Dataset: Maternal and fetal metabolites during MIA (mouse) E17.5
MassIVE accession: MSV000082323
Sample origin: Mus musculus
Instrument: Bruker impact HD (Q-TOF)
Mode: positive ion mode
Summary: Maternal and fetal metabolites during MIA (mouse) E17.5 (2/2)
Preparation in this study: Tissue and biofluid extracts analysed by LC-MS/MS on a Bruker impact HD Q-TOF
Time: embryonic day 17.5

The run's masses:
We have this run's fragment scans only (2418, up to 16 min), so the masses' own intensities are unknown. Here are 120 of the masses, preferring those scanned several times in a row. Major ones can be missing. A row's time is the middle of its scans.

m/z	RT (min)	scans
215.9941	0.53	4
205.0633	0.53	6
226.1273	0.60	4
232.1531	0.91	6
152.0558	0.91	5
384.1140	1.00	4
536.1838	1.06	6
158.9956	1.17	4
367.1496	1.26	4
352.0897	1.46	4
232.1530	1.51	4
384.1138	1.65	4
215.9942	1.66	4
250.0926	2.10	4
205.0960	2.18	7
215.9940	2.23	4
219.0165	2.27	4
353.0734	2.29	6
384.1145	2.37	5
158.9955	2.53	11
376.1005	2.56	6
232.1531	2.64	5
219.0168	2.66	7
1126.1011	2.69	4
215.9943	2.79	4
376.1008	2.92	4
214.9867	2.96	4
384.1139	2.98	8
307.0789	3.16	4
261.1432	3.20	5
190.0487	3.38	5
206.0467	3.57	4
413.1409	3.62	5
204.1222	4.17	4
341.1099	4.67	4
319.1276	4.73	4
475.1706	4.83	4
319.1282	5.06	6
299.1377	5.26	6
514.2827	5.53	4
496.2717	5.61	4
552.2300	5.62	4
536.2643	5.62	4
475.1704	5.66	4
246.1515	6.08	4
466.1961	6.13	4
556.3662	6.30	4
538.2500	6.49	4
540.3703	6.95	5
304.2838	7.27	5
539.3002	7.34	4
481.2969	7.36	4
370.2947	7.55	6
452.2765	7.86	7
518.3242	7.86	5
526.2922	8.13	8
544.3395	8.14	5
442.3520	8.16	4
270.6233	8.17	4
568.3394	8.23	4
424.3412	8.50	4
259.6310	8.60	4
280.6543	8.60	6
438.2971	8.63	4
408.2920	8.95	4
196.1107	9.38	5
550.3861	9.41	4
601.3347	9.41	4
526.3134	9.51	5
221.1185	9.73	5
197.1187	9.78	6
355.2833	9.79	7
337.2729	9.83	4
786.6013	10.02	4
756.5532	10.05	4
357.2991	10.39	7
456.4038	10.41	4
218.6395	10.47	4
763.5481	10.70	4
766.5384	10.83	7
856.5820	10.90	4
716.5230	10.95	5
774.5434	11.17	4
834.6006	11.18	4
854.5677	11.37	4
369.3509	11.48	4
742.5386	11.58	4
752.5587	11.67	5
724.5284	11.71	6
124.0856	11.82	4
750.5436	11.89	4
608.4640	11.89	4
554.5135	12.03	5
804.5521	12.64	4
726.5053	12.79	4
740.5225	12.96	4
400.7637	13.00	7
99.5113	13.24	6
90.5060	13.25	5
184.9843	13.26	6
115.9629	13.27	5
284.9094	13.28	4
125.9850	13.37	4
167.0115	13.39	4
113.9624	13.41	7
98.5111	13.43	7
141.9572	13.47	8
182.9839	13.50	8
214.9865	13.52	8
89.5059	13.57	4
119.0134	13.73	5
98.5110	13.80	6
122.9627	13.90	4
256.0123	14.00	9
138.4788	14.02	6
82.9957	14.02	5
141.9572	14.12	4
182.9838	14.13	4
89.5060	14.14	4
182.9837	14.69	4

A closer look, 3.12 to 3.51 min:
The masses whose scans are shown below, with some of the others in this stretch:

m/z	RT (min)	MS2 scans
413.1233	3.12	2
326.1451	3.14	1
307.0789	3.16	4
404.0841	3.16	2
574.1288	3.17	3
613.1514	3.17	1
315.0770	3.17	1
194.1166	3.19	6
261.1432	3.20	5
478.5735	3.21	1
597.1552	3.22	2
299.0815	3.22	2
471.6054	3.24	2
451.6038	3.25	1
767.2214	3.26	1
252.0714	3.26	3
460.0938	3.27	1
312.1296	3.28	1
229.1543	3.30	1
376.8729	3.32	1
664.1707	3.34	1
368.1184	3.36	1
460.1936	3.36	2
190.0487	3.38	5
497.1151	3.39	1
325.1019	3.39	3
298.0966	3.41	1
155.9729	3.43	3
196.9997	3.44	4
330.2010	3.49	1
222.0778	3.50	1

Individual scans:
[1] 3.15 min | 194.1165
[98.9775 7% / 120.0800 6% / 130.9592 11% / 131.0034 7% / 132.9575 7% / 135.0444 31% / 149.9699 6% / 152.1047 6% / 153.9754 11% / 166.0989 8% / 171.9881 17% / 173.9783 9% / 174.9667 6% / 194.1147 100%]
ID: Losses from the precursor: C2H2O to 152.1047. By mass alone: 120.0800 C8H10N+. No formula scored well. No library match.

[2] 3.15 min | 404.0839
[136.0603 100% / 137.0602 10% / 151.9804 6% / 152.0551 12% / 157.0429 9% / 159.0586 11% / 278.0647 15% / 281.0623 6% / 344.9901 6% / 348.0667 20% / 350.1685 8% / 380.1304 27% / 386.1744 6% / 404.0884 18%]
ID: No formula scored well. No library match.

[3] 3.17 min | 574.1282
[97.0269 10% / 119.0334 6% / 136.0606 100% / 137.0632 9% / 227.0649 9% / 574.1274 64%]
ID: C19H25N7O12P+; most likely C19H24N7O12P as [M+H]+. No structure assigned. Confidence 0.92.
Candidates for C19H24N7O12P [M+H]+, with the chance of each: 16% Nc1ncnc2c1ncn2C1OC(CO)C(OP(=O)(O)OCC2OC(n3ccc(=O)[nH]c3=O)C(O)C2O)C1O; 7% Uridylyladenosine, Nc1ncnc2c1ncn2C1OC(COP(=O)(O)OC2C(CO)OC(n3ccc(=O)[nH]c3=O)C2O)C(O)C1O; 3% Nc1ncnc2c1ncn2C1OC(COP(=O)(O)OCC2OC(n3ccc(=O)[nH]c3=O)C(O)C2O)C(O)C1O; 74% not listed
Fragment ions: m/z 97.0269 C5H5O2+; m/z 119.0334 C4H7O4+; m/z 574.1274 C19H25N7O12P+ (precursor)

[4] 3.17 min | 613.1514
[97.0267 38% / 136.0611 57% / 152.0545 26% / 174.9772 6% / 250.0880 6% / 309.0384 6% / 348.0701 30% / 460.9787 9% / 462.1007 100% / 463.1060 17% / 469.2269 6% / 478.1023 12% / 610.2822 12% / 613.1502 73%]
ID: C20H26N10O11P+; most likely C20H25N10O11P as [M+H]+. No structure assigned. Confidence 0.93. Likely class: Purine nucleotides.
Candidates for C20H25N10O11P [M+H]+, with the chance of each: 24% Nc1nc2c(ncn2C2OC(CO)C(O)C2OP(=O)(O)OCC2OC(n3cnc4c(N)ncnc43)C(O)C2O)c(=O)[nH]1; 17% Nc1nc2c(ncn2C2OC(COP(=O)(O)OC3C(CO)OC(n4cnc5c(N)ncnc54)C3O)C(O)C2O)c(=O)[nH]1; 7% Nc1nc2c(ncn2C2OC(CO)C(OP(=O)(O)OCC3OC(n4cnc5c(N)ncnc54)C(O)C3O)C2O)c(=O)[nH]1; 3% Nc1nc2c(ncn2C2OC(COP(=O)(O)OCC3OC(n4cnc5c(N)ncnc54)C(O)C3O)C(O)C2O)c(=O)[nH]1; 49% not listed
Fragment ions: m/z 97.0267 C3H3N3O+•; m/z 136.0611 C5H6N5+; m/z 152.0545 C4H10NO5+; m/z 174.9772 C5H4O5P+; m/z 613.1502 C20H26N10O11P+ (precursor)

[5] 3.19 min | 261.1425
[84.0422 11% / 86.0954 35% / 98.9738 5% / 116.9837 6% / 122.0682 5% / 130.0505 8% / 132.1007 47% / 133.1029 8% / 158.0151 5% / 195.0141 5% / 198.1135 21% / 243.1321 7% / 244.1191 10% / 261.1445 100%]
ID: Tentatively gamma-Glutamylleucine, CC(C)CC(NC(=O)CCC(N)C(=O)O)C(=O)O or a related isomer (C11H20N2O5, [M+H]+). Confidence 0.56. Likely class: Carboxylic acids and derivatives.
Candidates for C11H20N2O5 [M+H]+, with the chance of each: 45% gamma-Glutamylleucine, CC(C)CC(NC(=O)CCC(N)C(=O)O)C(=O)O; 8% gamma-Glu-Ile, CCC(C)C(NC(=O)CCC(N)C(=O)O)C(=O)O; 47% not listed
Fragment ions: m/z 86.0954 C5H12N+; m/z 132.1007 C6H14NO2+; m/z 243.1321 C11H19N2O4+ loss of H2O; m/z 261.1445 C11H21N2O5+ (precursor)

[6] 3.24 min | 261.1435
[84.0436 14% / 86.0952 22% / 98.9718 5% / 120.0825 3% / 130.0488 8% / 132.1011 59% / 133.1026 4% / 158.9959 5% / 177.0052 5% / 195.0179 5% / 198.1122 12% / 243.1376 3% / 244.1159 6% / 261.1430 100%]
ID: Tentatively gamma-Glutamylleucine, CC(C)CC(NC(=O)CCC(N)C(=O)O)C(=O)O or a related isomer (C11H20N2O5, [M+H]+). Confidence 0.52. Likely class: Carboxylic acids and derivatives.
Fragment ions: m/z 84.0436 C4H6NO+; m/z 86.0952 C5H12N+; m/z 130.0488 C5H8NO3+; m/z 132.1011 C6H14NO2+; m/z 198.1122 C10H16NO3+ loss of CH5NO2; m/z 244.1159 C11H18NO5+ loss of NH3; m/z 261.1430 C11H21N2O5+ (precursor)

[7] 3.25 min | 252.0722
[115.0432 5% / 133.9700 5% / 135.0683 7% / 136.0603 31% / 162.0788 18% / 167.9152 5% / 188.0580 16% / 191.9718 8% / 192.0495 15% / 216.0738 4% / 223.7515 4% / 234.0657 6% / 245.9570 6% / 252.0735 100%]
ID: Losses from the precursor: C2H4O2 to 192.0495. No formula scored well. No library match.

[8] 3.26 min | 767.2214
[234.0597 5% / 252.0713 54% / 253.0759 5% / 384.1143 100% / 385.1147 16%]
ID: Likely S-N6-succinyladenosine, O=C(O)CC(Nc1ncnc2c1ncn2C1OC(CO)C(O)C1O)C(=O)O (C14H17N5O8, [2M+H]+). Another ion of the same compound would help confirm this. Confidence 0.79.

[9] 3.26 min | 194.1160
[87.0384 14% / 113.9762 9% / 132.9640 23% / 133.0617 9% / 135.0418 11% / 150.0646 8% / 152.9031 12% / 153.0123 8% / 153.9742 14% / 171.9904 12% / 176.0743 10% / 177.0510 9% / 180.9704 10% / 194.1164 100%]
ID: Ion formula probably C11H16NO2+. A better scan would help confirm this.

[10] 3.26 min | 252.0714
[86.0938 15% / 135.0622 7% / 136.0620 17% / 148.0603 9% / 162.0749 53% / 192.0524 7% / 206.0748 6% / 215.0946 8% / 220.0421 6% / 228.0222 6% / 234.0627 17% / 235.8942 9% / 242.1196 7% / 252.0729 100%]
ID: C9H10N5O4+; most likely C9H9N5O4 as [M+H]+. No structure assigned.

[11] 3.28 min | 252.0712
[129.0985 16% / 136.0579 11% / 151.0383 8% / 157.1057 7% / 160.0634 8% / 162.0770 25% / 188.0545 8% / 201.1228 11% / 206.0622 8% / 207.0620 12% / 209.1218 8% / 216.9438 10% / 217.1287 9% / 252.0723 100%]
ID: Ion formula C9H10N5O4+; adduct and structure open. A better scan would help confirm this.

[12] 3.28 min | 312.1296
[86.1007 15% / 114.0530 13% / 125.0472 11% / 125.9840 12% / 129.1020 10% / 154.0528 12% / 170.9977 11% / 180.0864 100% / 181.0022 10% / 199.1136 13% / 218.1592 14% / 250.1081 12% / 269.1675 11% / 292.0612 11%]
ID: C12H18N5O5+; most likely C12H17N5O5 as [M+H]+. No structure assigned. Confidence 0.84. Likely class: Purine nucleosides.
Candidates for C12H17N5O5 [M+H]+, with the chance of each: 36% N2,N2-Dimethylguanosine, CN(C)c1nc2c(ncn2C2OC(CO)C(O)C2O)c(=O)[nH]1; 4% CCn1c(N)c2ncn(C3OC(CO)C(O)C3O)c2nc1=O; 3% OCCNc1ncnc2c1ncn2C1OC(CO)C(O)C1O; 57% not listed
Fragment ions: m/z 125.0472 C6H7NO2+•; m/z 129.1020 C6H13N2O+; m/z 180.0864 C7H10N5O+

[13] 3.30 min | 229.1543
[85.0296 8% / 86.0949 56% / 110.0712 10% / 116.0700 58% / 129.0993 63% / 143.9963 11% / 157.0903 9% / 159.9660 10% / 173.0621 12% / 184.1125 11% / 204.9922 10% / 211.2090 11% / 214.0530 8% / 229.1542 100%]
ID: C11H21N2O3+; most likely C11H20N2O3 as [M+H]+. No structure assigned. Much of the strong signal is not assigned to this ion.

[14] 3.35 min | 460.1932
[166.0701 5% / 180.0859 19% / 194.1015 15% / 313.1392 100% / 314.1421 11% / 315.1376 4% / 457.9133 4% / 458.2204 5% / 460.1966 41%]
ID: Likely 5-methyltetrahydrofolic acid, CN1c2c(nc(N)[nH]c2=O)NCC1CNc1ccc(C(=O)NC(CCC(=O)O)C(=O)O)cc1 (C20H25N7O6, [M+H]+). Confidence 0.75.
Candidates for C20H25N7O6 [M+H]+, with the chance of each: 75% 5-methyltetrahydrofolic acid, CN1c2c(nc(N)[nH]c2=O)NCC1CNc1ccc(C(=O)NC(CCC(=O)O)C(=O)O)cc1; 25% not listed
Fragment ions: m/z 166.0701 C5H12NO5+; m/z 315.1376 C11H19N6O5+; m/z 460.1966 C20H26N7O6+ (precursor)

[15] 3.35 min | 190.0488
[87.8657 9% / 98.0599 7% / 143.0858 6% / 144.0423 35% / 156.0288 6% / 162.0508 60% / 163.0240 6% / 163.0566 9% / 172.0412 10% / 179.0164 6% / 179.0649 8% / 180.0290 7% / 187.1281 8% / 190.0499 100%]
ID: Ion formula probably C10H8NO3+.

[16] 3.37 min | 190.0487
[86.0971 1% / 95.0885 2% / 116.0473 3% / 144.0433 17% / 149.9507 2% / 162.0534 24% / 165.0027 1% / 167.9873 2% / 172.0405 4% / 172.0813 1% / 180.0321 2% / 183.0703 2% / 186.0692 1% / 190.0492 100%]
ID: [M+H]+ of C10H7NO3; best candidate, uncertain: Kynurenic acid, O=C(O)c1cc(=O)c2ccccc2[nH]1. A better scan would help confirm this. Confidence 0.54.
Candidates for C10H7NO3 [M+H]+, with the chance of each: 54% Kynurenic acid, O=C(O)c1cc(=O)c2ccccc2[nH]1; 10% 8-hydroxy-2-quinolinecarboxylic acid, O=C(O)c1ccc2cccc(O)c2n1; 36% not listed
Fragment ions: m/z 144.0433 C9H6NO+ loss of CH2O2; m/z 162.0534 C9H8NO2+ loss of CO; m/z 190.0492 C10H8NO3+ (precursor)

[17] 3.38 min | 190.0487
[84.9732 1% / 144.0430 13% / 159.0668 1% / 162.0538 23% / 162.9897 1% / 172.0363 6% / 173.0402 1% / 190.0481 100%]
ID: [M+H]+ of C10H7NO3; best candidate, uncertain: Kynurenic acid, O=C(O)c1cc(=O)c2ccccc2[nH]1. A better scan would help confirm this. Confidence 0.51.
Candidates for C10H7NO3 [M+H]+, with the chance of each: 51% Kynurenic acid, O=C(O)c1cc(=O)c2ccccc2[nH]1; 9% 8-hydroxy-2-quinolinecarboxylic acid, O=C(O)c1ccc2cccc(O)c2n1; 40% not listed
Fragment ions: m/z 144.0430 C9H6NO+ loss of CH2O2; m/z 162.0538 C9H8NO2+ loss of CO; m/z 190.0481 C10H8NO3+ (precursor)

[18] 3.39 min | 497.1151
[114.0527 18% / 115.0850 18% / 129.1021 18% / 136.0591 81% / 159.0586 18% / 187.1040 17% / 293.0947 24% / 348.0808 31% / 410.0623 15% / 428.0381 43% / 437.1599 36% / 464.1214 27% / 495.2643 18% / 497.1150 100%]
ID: Ion formula probably C18H22N6O9P+. A better scan would help confirm this.

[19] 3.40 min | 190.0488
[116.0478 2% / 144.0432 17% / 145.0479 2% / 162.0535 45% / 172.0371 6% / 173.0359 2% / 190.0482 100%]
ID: [M+H]+ of C10H7NO3; best candidate, uncertain: Kynurenic acid, O=C(O)c1cc(=O)c2ccccc2[nH]1. A better scan would help confirm this. Confidence 0.51.
Candidates for C10H7NO3 [M+H]+, with the chance of each: 51% Kynurenic acid, O=C(O)c1cc(=O)c2ccccc2[nH]1; 9% 8-hydroxy-2-quinolinecarboxylic acid, O=C(O)c1ccc2cccc(O)c2n1; 40% not listed
Fragment ions: m/z 116.0478 C8H6N+ loss of C2H2O3; m/z 144.0432 C9H6NO+ loss of CH2O2; m/z 162.0535 C9H8NO2+ loss of CO; m/z 190.0482 C10H8NO3+ (precursor)

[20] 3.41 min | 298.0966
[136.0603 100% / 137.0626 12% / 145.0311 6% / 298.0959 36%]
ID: [M+H]+ of C11H15N5O3S; best candidate, uncertain: 5'-methylthioadenosine, CSCC1OC(n2cnc3c(N)ncnc32)C(O)C1O. Confidence 0.56.
Candidates for C11H15N5O3S [M+H]+, with the chance of each: 56% 5'-methylthioadenosine, CSCC1OC(n2cnc3c(N)ncnc32)C(O)C1O; 12% CSC1C(O)C(CO)OC1n1cnc2c(N)ncnc21; 5% CC1(n2cnc3c(N)ncnc32)OC(CO)C(O)C1S; 3% CC(O)C1OC(n2cnc3c(N)ncnc32)C(S)C1O; 24% not listed
Fragment ions: m/z 136.0603 C5H6N5+; m/z 145.0311 C6H9O2S+; m/z 298.0959 C11H16N5O3S+ (precursor)

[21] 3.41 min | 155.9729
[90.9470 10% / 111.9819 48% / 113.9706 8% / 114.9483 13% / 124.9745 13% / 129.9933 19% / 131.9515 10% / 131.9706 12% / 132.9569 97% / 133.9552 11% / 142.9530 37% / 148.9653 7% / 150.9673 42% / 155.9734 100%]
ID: Reads as inorganic or metal-containing ion. Confidence 0.80.

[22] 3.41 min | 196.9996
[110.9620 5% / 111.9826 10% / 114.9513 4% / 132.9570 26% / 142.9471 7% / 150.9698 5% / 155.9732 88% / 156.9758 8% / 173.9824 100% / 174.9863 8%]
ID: Reads as inorganic or metal-containing ion. Confidence 0.80.

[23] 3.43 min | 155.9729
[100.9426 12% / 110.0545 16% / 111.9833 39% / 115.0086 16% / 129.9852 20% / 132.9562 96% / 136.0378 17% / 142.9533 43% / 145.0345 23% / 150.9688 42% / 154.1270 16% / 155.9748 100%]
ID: Reads as inorganic or metal-containing ion. Confidence 0.80.

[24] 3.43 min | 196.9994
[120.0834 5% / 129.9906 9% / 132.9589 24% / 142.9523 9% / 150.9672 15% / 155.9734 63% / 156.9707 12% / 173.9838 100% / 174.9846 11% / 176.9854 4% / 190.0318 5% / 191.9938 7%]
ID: Reads as inorganic or metal-containing ion. Confidence 0.80.

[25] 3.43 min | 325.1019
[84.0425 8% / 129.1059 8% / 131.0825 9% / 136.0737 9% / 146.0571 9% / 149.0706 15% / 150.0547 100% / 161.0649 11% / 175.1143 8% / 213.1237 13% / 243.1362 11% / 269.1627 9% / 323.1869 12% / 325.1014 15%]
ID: Losses from the precursor: C6H8O6 to 149.0706. No formula scored well. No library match.

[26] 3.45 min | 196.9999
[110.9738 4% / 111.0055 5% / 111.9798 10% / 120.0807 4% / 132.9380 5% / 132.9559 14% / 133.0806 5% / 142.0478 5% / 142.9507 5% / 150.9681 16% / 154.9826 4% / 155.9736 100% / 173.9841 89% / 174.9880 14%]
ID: Reads as inorganic or metal-containing ion. Confidence 0.80.

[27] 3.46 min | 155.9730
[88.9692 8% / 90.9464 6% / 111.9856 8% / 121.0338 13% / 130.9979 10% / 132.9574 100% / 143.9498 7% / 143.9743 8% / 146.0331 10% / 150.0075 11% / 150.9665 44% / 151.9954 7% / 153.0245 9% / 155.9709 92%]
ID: Reads as inorganic or metal-containing ion. Confidence 0.80.

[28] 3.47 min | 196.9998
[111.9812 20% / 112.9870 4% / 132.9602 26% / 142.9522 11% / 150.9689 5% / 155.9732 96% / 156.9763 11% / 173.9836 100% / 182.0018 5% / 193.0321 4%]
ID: Reads as inorganic or metal-containing ion. Confidence 0.80.

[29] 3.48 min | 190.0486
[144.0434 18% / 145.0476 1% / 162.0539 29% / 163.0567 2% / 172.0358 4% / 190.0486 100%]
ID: [M+H]+ of C10H7NO3; best candidate, uncertain: Kynurenic acid, O=C(O)c1cc(=O)c2ccccc2[nH]1. Confidence 0.68.
Candidates for C10H7NO3 [M+H]+, with the chance of each: 68% Kynurenic acid, O=C(O)c1cc(=O)c2ccccc2[nH]1; 5% 8-hydroxy-2-quinolinecarboxylic acid, O=C(O)c1ccc2cccc(O)c2n1; 27% not listed
Fragment ions: m/z 144.0434 C9H6NO+ loss of CH2O2; m/z 162.0539 C9H8NO2+ loss of CO; m/z 190.0486 C10H8NO3+ (precursor)

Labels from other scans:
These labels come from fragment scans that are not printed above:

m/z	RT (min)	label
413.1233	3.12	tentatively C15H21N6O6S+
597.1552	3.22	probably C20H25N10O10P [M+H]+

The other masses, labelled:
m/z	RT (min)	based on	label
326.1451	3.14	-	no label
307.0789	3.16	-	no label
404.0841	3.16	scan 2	no label
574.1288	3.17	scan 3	probably C19H24N7O12P [M+H]+
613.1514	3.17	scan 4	probably C20H25N10O11P [M+H]+
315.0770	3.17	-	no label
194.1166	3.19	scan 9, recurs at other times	tentatively C11H16NO2+ (perhaps background, or a peak's tail)
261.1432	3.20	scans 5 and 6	tentatively gamma-Glutamylleucine or an isomer, C11H20N2O5 [M+H]+
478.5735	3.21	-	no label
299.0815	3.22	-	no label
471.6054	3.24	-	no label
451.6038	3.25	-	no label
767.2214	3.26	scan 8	likely S-N6-succinyladenosine, C14H17N5O8 [2M+H]+
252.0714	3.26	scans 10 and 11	probably C9H9N5O4 [M+H]+
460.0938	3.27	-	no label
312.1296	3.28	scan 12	probably C12H17N5O5 [M+H]+
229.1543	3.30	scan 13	probably C11H20N2O3 [M+H]+ (the spectrum may be mixed)
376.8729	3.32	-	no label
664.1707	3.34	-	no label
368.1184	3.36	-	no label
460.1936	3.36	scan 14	likely 5-methyltetrahydrofolic acid, C20H25N7O6 [M+H]+
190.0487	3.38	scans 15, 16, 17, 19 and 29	tentatively Kynurenic acid, C10H7NO3 [M+H]+
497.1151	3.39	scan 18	tentatively C18H22N6O9P+
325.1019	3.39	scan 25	no label
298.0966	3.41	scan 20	tentatively 5'-methylthioadenosine, C11H15N5O3S [M+H]+
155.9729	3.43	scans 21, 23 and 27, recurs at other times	probably an inorganic or metal-containing ion (perhaps background, or a peak's tail)
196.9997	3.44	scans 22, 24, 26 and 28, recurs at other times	probably an inorganic or metal-containing ion (perhaps background, or a peak's tail)
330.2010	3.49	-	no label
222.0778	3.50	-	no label